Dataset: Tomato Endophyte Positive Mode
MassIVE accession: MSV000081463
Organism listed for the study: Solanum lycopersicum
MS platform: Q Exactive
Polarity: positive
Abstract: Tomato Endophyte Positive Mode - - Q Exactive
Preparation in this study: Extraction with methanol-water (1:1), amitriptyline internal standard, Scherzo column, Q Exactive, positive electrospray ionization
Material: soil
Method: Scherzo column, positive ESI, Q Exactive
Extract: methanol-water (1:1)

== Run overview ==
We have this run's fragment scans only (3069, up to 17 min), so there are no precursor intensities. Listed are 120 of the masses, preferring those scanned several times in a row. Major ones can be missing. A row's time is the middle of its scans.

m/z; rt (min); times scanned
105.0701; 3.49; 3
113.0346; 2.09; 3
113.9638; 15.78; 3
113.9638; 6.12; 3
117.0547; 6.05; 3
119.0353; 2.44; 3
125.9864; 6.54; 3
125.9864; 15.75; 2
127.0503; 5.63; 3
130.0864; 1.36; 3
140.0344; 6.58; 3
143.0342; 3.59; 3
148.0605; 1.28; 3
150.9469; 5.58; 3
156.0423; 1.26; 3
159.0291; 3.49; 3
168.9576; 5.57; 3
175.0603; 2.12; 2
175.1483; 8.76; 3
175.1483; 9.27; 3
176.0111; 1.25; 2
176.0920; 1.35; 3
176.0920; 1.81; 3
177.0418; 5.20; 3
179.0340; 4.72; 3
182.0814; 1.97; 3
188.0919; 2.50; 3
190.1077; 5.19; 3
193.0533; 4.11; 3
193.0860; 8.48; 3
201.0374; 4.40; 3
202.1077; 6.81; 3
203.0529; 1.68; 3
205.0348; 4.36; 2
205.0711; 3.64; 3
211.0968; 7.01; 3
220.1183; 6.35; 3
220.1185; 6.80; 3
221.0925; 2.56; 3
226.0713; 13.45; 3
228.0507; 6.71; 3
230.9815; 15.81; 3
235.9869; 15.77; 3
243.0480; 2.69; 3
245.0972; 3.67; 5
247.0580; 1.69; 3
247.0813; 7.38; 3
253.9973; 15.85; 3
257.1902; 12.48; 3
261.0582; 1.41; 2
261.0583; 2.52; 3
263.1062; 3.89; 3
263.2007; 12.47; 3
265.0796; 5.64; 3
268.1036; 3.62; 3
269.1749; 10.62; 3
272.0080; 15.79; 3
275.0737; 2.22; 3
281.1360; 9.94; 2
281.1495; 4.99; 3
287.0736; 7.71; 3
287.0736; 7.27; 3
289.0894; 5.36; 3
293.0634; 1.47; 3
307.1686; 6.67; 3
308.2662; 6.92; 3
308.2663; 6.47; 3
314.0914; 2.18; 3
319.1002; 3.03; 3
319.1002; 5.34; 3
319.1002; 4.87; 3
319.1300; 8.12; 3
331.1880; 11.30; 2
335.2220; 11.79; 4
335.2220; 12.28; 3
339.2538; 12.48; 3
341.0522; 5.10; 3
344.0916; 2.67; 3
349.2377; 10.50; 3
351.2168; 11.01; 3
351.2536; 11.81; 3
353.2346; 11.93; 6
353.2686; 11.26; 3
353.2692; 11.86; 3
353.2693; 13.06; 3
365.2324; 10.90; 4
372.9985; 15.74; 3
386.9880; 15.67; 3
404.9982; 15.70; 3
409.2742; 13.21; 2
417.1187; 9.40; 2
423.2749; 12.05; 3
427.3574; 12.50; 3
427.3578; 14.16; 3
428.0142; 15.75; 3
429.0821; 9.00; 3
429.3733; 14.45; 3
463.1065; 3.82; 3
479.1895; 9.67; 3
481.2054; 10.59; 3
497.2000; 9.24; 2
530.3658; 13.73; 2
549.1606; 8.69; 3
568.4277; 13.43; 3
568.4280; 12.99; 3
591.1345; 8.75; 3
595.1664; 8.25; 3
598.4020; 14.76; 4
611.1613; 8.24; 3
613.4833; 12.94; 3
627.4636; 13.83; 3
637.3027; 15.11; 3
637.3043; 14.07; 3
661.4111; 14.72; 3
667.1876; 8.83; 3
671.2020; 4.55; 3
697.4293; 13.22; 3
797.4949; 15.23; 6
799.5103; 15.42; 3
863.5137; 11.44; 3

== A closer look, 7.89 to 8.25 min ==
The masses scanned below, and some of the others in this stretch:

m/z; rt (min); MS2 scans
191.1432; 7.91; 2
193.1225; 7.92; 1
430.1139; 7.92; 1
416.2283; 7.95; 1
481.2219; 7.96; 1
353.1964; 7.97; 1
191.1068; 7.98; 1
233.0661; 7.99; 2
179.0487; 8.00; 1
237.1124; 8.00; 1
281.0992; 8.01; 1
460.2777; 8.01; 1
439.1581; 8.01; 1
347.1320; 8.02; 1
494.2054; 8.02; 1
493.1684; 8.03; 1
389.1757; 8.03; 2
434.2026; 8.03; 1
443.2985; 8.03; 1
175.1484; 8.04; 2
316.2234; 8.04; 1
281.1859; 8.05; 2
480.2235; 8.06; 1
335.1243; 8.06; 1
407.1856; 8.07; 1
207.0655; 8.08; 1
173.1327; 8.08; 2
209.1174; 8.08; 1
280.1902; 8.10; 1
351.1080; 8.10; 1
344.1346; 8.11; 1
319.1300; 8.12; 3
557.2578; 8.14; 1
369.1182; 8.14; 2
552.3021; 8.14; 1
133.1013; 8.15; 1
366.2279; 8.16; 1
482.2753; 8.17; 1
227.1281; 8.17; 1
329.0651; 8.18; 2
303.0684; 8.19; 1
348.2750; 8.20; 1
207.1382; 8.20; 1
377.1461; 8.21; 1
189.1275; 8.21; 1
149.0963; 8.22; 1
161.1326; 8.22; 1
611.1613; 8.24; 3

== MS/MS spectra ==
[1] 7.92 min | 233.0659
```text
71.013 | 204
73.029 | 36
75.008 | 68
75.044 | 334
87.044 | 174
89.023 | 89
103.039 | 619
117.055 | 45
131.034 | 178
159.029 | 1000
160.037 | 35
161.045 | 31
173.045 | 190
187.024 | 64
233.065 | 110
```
Composition C9H13O7+; not identified further.
Peak formulas, by exact mass: 71.013 = C3H3O2+; 75.008 = C2H3O3+; 75.044 = C3H7O2+; 87.044 = C4H7O2+; 89.023 = C3H5O3+; 103.039 = C4H7O3+; 117.055 = C5H9O3+; 131.034 = C5H7O4+; 159.029 = C6H7O5+ (loss of C3H6O2); 173.045 = C7H9O5+ (loss of C2H4O2); 187.024 = C7H7O6+ (loss of C2H6O); 233.065 = C9H13O7+ (precursor)

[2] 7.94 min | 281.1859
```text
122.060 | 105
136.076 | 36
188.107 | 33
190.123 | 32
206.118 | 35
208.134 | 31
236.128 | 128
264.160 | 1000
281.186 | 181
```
Composition C15H25N2O3+; not identified further.
Peak formulas, by exact mass: 122.060 = C7H8NO+; 236.128 = C13H18NO3+ (loss of C2H7N); 264.160 = C15H22NO3+ (loss of NH3); 281.186 = C15H25N2O3+ (precursor)

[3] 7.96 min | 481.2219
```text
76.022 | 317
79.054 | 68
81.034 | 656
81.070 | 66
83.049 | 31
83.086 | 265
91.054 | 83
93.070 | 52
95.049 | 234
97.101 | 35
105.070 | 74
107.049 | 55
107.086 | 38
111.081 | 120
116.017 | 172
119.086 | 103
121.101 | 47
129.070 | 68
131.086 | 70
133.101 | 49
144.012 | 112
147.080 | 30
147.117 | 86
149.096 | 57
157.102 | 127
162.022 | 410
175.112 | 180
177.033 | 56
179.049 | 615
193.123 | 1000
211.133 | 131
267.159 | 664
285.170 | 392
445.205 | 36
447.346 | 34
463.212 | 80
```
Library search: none. Candidate ion formulas, none certain: C20H37N2O9S+ 0.72. Assuming C20H37N2O9S+: peaks explained: 463.212 C20H35N2O8S+, 285.170 C15H25O5+, 267.159 C15H23O4+, 211.133 C12H19O3+, 193.123 C12H17O2+, 175.112 C12H15O+, 162.022 C5H8NO3S+, 157.102 C12H13+, 149.096 C10H13O+, 147.117 C11H15+, 144.012 C5H6NO2S+, 133.101 C10H13+, 131.086 C10H11+, 129.070 C10H9+, 121.101 C9H13+, 119.086 C9H11+, 116.017 C4H6NOS+, 111.081 C7H11O+, 107.049 C7H7O+, 105.070 C8H9+, 95.049 C6H7O+, 93.070 C7H9+, 91.054 C7H7+, 83.086 C6H11+, 81.070 C6H9+, 81.034 C5H5O+, 79.054 C6H7+, 76.022 C2H6NS+.

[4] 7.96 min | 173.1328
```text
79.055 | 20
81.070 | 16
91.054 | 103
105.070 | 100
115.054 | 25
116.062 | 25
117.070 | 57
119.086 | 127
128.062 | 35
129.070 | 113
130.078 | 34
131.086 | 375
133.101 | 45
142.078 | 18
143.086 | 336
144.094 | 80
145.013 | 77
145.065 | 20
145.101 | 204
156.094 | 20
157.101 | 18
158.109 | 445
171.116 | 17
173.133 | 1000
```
Composition C13H17+; not identified further.
Peak formulas, by exact mass: 79.055 = C6H7+ (loss of C7H10); 91.054 = C7H7+ (loss of C6H10); 105.070 = C8H9+ (loss of C5H8); 115.054 = C9H7+ (loss of C4H10); 117.070 = C9H9+ (loss of C4H8); 119.086 = C9H11+ (loss of C4H6); 129.070 = C10H9+ (loss of C3H8); 131.086 = C10H11+ (loss of C3H6); 133.101 = C10H13+ (loss of C3H4); 143.086 = C11H11+ (loss of C2H6); 144.094 = C11H12+•; 145.101 = C11H13+ (loss of C2H4); 158.109 = C12H14+•; 173.133 = C13H17+ (precursor)

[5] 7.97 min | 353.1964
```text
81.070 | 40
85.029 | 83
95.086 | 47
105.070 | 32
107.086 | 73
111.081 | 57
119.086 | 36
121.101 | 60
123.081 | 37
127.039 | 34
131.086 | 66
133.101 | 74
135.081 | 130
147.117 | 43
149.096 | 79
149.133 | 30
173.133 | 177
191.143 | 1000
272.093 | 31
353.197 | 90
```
Composition C19H29O6+; not identified further.
Peak formulas, by exact mass: 85.029 = C4H5O2+; 95.086 = C7H11+; 107.086 = C8H11+; 111.081 = C7H11O+; 121.101 = C9H13+; 131.086 = C10H11+; 133.101 = C10H13+; 135.081 = C9H11O+; 147.117 = C11H15+; 149.096 = C10H13O+; 173.133 = C13H17+; 191.143 = C13H19O+; 353.197 = C19H29O6+ (precursor)

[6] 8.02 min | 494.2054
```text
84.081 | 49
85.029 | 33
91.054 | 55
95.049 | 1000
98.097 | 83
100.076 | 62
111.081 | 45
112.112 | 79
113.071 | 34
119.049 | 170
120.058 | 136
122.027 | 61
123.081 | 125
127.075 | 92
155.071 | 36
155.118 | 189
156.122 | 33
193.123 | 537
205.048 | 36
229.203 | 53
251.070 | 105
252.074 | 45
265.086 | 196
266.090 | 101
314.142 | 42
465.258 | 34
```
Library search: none. Candidate ion formulas, none certain: C23H33N3O7P+ 0.28. Low-mass fragments fit 155.118 C8H15N2O+, 127.075 C7H11O2+, 123.081 C8H11O+, 112.112 C7H14N+, 100.076 C5H10NO+, 98.097 C6H12N+, 95.049 C6H7O+, 91.054 C7H7+.

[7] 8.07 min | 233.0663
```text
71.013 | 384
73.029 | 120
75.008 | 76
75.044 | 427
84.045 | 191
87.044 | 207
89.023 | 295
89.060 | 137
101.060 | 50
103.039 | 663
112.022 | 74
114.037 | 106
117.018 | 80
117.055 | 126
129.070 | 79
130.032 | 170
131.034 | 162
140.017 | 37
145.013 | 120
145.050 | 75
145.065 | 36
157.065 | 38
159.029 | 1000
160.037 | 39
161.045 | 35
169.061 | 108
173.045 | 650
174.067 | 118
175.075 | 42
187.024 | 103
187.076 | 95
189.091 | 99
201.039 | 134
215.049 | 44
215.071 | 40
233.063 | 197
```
Composition C9H13O7+; not identified further.
Peak formulas, by exact mass: 71.013 = C3H3O2+; 73.029 = C3H5O2+; 75.008 = C2H3O3+; 75.044 = C3H7O2+; 87.044 = C4H7O2+; 89.023 = C3H5O3+; 89.060 = C4H9O2+; 101.060 = C5H9O2+; 103.039 = C4H7O3+; 117.018 = C4H5O4+; 117.055 = C5H9O3+; 131.034 = C5H7O4+; 145.013 = C5H5O5+ (loss of C4H8O2); 145.050 = C6H9O4+ (loss of C3H4O3); 159.029 = C6H7O5+ (loss of C3H6O2); 173.045 = C7H9O5+ (loss of C2H4O2); 187.024 = C7H7O6+ (loss of C2H6O); 201.039 = C8H9O6+ (loss of CH4O); 233.063 = C9H13O7+ (precursor)

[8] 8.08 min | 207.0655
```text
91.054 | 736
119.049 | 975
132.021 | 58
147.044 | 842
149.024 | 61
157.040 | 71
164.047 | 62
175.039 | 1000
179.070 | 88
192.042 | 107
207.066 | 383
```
Composition C11H11O4+; not identified further. Class: Cinnamic acids and derivatives.
Peak formulas, by exact mass: 91.054 = C7H7+; 119.049 = C8H7O+ (loss of C3H4O3); 147.044 = C9H7O2+ (loss of C2H4O2); 149.024 = C8H5O3+ (loss of C3H6O); 175.039 = C10H7O3+ (loss of CH4O); 179.070 = C10H11O3+ (loss of CO); 192.042 = C10H8O4+•; 207.066 = C11H11O4+ (precursor)

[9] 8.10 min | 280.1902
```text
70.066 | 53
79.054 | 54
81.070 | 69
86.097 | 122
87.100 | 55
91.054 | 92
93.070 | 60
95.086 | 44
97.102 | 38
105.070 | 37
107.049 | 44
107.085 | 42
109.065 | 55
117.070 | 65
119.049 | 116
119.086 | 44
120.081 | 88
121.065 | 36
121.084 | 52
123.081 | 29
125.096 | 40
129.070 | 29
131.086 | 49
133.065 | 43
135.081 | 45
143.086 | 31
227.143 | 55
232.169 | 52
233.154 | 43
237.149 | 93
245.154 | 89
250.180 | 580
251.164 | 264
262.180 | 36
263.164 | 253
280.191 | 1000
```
Composition C16H26NO3+; not identified further.
Peak formulas, by exact mass: 70.066 = C4H8N+; 79.054 = C6H7+; 81.070 = C6H9+; 86.097 = C5H12N+; 91.054 = C7H7+; 93.070 = C7H9+; 95.086 = C7H11+; 97.102 = C7H13+; 105.070 = C8H9+; 107.049 = C7H7O+; 107.085 = C8H11+; 109.065 = C7H9O+; 117.070 = C9H9+; 119.049 = C8H7O+; 119.086 = C9H11+; 120.081 = C8H10N+; 121.065 = C8H9O+; 123.081 = C8H11O+; 125.096 = C8H13O+; 129.070 = C10H9+; 131.086 = C10H11+; 133.065 = C9H9O+; 135.081 = C9H11O+; 143.086 = C11H11+; 227.143 = C16H19O+ (loss of 2 H2O + NH3); 232.169 = C15H22NO+ (loss of CH4O2); 233.154 = C15H21O2+ (loss of CH5NO); 237.149 = C14H21O3+ (loss of C2H5N); 245.154 = C16H21O2+ (loss of H2O + NH3); 250.180 = C15H24NO2+ (loss of CH2O); 251.164 = C15H23O3+ (loss of CH3N); 262.180 = C16H24NO2+ (loss of H2O); 263.164 = C16H23O3+ (loss of NH3); 280.191 = C16H26NO3+ (precursor)

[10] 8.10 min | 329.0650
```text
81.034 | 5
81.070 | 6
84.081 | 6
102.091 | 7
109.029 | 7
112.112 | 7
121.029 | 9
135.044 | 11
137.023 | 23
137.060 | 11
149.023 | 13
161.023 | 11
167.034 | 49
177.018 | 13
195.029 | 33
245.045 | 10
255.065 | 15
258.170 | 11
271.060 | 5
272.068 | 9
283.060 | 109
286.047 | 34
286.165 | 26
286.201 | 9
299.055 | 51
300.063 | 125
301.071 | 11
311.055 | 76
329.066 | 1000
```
C17H13O7+; most likely C17H12O7 as [M+H]+. No structure assigned.
Peak formulas, by exact mass: 81.034 = C5H5O+; 109.029 = C6H5O2+; 121.029 = C7H5O2+; 135.044 = C8H7O2+; 137.023 = C7H5O3+; 149.023 = C8H5O3+; 161.023 = C9H5O3+; 167.034 = C8H7O4+; 177.018 = C9H5O4+; 195.029 = C9H7O5+; 245.045 = C13H9O5+ (loss of C4H4O2); 255.065 = C15H11O4+ (loss of C2H2O3); 271.060 = C15H11O5+ (loss of C2H2O2); 283.060 = C16H11O5+ (loss of CH2O2); 286.047 = C15H10O6+•; 299.055 = C16H11O6+ (loss of CH2O); 300.063 = C16H12O6+•; 301.071 = C16H13O6+ (loss of CO); 311.055 = C17H11O6+ (loss of H2O); 329.066 = C17H13O7+ (precursor)

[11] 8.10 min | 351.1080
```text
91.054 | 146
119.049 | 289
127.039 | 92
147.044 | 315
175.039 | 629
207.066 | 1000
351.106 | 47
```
Composition C17H19O8+; not identified further.
Peak formulas, by exact mass: 91.054 = C7H7+; 119.049 = C8H7O+; 127.039 = C6H7O3+; 147.044 = C9H7O2+; 175.039 = C10H7O3+; 207.066 = C11H11O4+; 351.106 = C17H19O8+ (precursor)

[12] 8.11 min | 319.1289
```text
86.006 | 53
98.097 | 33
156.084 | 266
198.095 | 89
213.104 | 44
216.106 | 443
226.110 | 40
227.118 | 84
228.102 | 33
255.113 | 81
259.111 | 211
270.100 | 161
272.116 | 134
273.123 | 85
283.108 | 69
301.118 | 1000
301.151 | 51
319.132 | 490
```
Ion formula probably C16H19N2O5+.
Peak formulas, by exact mass: 227.118 = C14H15N2O+ (loss of C2H4O4); 255.113 = C15H15N2O2+ (loss of CH2O2 + H2O); 270.100 = C15H14N2O3+•; 272.116 = C15H16N2O3+•; 273.123 = C15H17N2O3+ (loss of CH2O2); 283.108 = C16H15N2O3+ (loss of 2 H2O); 301.118 = C16H17N2O4+ (loss of H2O); 319.132 = C16H19N2O5+ (precursor)

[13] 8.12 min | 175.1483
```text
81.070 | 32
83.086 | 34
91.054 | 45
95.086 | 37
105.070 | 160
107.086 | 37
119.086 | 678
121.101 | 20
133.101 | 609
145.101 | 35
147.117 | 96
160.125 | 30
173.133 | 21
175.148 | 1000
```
Composition C13H19+; not identified further.
Peak formulas, by exact mass: 81.070 = C6H9+ (loss of C7H10); 83.086 = C6H11+ (loss of C7H8); 91.054 = C7H7+ (loss of C6H12); 95.086 = C7H11+ (loss of C6H8); 105.070 = C8H9+ (loss of C5H10); 107.086 = C8H11+ (loss of C5H8); 119.086 = C9H11+ (loss of C4H8); 133.101 = C10H13+ (loss of C3H6); 145.101 = C11H13+ (loss of C2H6); 147.117 = C11H15+ (loss of C2H4); 175.148 = C13H19+ (precursor)

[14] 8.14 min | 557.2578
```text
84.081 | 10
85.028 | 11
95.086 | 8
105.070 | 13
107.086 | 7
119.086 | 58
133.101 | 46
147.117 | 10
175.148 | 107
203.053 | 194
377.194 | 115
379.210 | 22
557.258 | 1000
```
C25H42NaO12+; most likely C25H42O12 as [M+Na]+. No structure assigned. Class: Prenol lipids.
Peak formulas, by exact mass: 85.028 = C4H5O2+; 95.086 = C7H11+; 105.070 = C8H9+; 119.086 = C9H11+; 133.101 = C10H13+; 147.117 = C11H15+; 175.148 = C13H19+; 203.053 = C6H12NaO6+; 377.194 = C19H30NaO6+; 557.258 = C25H42NaO12+ (precursor)
Ranked candidates for C25H42O12 [M+Na]+: 0.47 CC1=C(C=CC(C)OC2OC(CO)C(O)C(O)C2O)C(C)(C)CC(OC2OC(CO)C(O)C(O)C2O)C1; 0.53 none of these

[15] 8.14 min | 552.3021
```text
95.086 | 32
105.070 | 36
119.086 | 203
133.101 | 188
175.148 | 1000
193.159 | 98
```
Comes out with scan 14, and the two masses fit one molecule, C25H42O12, as [M+Na]+ there and [M+NH4]+ here. So this ion is probably C25H46NO12+.
Peak formulas, by exact mass: 119.086 = C9H11+; 133.101 = C10H13+; 175.148 = C13H19+; 193.159 = C13H21O+
Ranked candidates for C25H42O12 [M+NH4]+: 0.23 CC1=C(C=CC(C)OC2OC(CO)C(O)C(O)C2O)C(C)(C)CC(OC2OC(CO)C(O)C(O)C2O)C1; 0.06 3-hydroxy-beta-ionol 3-[glucosyl-(1->6)-glucoside], CC1=C(C=CC(C)O)C(C)(C)CC(OC2OC(COC3OC(CO)C(O)C(O)C3O)C(O)C(O)C2O)C1; 0.71 none of these

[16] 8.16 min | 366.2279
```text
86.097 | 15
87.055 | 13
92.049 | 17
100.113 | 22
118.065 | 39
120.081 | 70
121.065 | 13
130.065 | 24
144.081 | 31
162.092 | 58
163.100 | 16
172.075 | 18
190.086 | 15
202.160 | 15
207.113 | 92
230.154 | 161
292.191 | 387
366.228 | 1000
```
C20H32NO5+; most likely C20H31NO5 as [M+H]+. No structure assigned.
Peak formulas, by exact mass: 92.049 = C6H6N+; 100.113 = C6H14N+; 118.065 = C8H8N+; 120.081 = C8H10N+; 130.065 = C9H8N+; 144.081 = C10H10N+; 162.092 = C10H12NO+; 172.075 = C11H10NO+; 230.154 = C15H20NO+; 292.191 = C17H26NO3+ (loss of C3H6O2); 366.228 = C20H32NO5+ (precursor)

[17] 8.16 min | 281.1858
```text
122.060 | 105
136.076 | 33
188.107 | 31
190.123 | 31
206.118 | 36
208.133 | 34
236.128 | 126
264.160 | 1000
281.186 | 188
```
Composition C15H25N2O3+; not identified further.
Peak formulas, by exact mass: 122.060 = C7H8NO+; 236.128 = C13H18NO3+ (loss of C2H7N); 264.160 = C15H22NO3+ (loss of NH3); 281.186 = C15H25N2O3+ (precursor)

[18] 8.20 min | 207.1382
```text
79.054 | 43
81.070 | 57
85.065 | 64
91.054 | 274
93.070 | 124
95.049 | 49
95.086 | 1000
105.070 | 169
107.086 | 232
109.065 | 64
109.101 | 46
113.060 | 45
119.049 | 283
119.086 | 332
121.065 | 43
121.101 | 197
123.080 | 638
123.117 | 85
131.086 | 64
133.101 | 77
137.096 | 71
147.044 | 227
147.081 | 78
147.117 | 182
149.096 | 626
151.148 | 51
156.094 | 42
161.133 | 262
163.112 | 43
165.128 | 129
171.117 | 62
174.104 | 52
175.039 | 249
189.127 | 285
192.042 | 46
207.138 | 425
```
Composition C13H19O2+; not identified further.
Peak formulas, by exact mass: 79.054 = C6H7+; 81.070 = C6H9+; 85.065 = C5H9O+; 91.054 = C7H7+; 93.070 = C7H9+; 95.049 = C6H7O+; 95.086 = C7H11+; 105.070 = C8H9+; 107.086 = C8H11+; 109.065 = C7H9O+ (loss of C6H10O); 109.101 = C8H13+ (loss of C5H6O2); 113.060 = C6H9O2+ (loss of C7H10); 119.049 = C8H7O+ (loss of C5H12O); 119.086 = C9H11+ (loss of C4H8O2); 121.065 = C8H9O+ (loss of C5H10O); 121.101 = C9H13+ (loss of C4H6O2); 123.080 = C8H11O+ (loss of C5H8O); 123.117 = C9H15+ (loss of C4H4O2); 131.086 = C10H11+ (loss of C3H8O2); 133.101 = C10H13+ (loss of C3H6O2); 137.096 = C9H13O+ (loss of C4H6O); 147.081 = C10H11O+ (loss of C3H8O); 147.117 = C11H15+ (loss of C2H4O2); 149.096 = C10H13O+ (loss of C3H6O); 151.148 = C11H19+ (loss of C2O2); 161.133 = C12H17+ (loss of CH2O2); 163.112 = C11H15O+ (loss of C2H4O); 165.128 = C11H17O+ (loss of C2H2O); 171.117 = C13H15+ (loss of 2 H2O); 189.127 = C13H17O+ (loss of H2O); 207.138 = C13H19O2+ (precursor)

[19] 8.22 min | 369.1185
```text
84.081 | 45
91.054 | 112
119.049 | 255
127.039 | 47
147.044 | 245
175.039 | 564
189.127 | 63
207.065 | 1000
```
Composition C17H21O9+; not identified further. Class: Cinnamic acids and derivatives.
Peak formulas, by exact mass: 91.054 = C7H7+; 119.049 = C8H7O+; 127.039 = C6H7O3+; 147.044 = C9H7O2+; 175.039 = C10H7O3+; 189.127 = C13H17O+; 207.065 = C11H11O4+

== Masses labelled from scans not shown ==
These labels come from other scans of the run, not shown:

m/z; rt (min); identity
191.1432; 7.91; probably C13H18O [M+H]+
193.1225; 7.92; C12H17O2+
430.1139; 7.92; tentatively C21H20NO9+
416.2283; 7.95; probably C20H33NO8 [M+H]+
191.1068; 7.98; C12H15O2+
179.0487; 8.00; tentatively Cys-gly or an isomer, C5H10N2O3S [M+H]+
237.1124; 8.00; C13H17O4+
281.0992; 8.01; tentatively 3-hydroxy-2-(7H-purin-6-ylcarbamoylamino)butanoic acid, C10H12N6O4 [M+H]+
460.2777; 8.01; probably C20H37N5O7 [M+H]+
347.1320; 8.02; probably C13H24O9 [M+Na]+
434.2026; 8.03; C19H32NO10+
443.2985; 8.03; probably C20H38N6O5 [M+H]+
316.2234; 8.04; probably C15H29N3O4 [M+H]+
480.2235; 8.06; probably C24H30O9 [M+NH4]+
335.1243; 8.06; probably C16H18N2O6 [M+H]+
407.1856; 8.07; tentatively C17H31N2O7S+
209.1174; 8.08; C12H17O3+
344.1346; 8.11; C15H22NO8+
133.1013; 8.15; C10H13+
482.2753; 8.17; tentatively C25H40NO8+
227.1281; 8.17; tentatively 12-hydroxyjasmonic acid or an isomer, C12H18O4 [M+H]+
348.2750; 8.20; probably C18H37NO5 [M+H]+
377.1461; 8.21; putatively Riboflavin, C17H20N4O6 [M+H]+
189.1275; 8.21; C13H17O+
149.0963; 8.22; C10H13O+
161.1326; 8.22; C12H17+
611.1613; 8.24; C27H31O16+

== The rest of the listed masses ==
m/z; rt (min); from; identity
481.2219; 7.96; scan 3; unknown
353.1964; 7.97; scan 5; C19H29O6+
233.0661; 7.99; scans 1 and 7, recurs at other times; C9H13O7+ (perhaps background, or a peak's tail)
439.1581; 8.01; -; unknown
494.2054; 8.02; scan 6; unknown
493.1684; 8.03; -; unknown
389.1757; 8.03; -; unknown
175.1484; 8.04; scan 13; C13H19+
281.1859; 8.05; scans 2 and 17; C15H25N2O3+
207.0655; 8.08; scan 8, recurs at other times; C11H11O4+ (perhaps background, or a peak's tail)
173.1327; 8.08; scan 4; C13H17+
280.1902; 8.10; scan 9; C16H26NO3+
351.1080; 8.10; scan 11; C17H19O8+
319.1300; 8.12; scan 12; tentatively C16H19N2O5+
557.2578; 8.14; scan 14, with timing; probably [M+Na]+ of the molecule that gives 552.3021 (C25H42O12)
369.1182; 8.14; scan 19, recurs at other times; C17H21O9+ (perhaps background, or a peak's tail)
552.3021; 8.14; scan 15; probably C25H42O12 [M+NH4]+
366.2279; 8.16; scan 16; probably C20H31NO5 [M+H]+
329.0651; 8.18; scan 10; probably C17H12O7 [M+H]+
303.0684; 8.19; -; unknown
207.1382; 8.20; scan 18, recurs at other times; C13H19O2+ (perhaps background, or a peak's tail)

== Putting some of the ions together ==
- At 8.14 min, 2 masses probably come from one molecule, C25H42O12: 552.3021 [M+NH4]+ and 557.2578 [M+Na]+.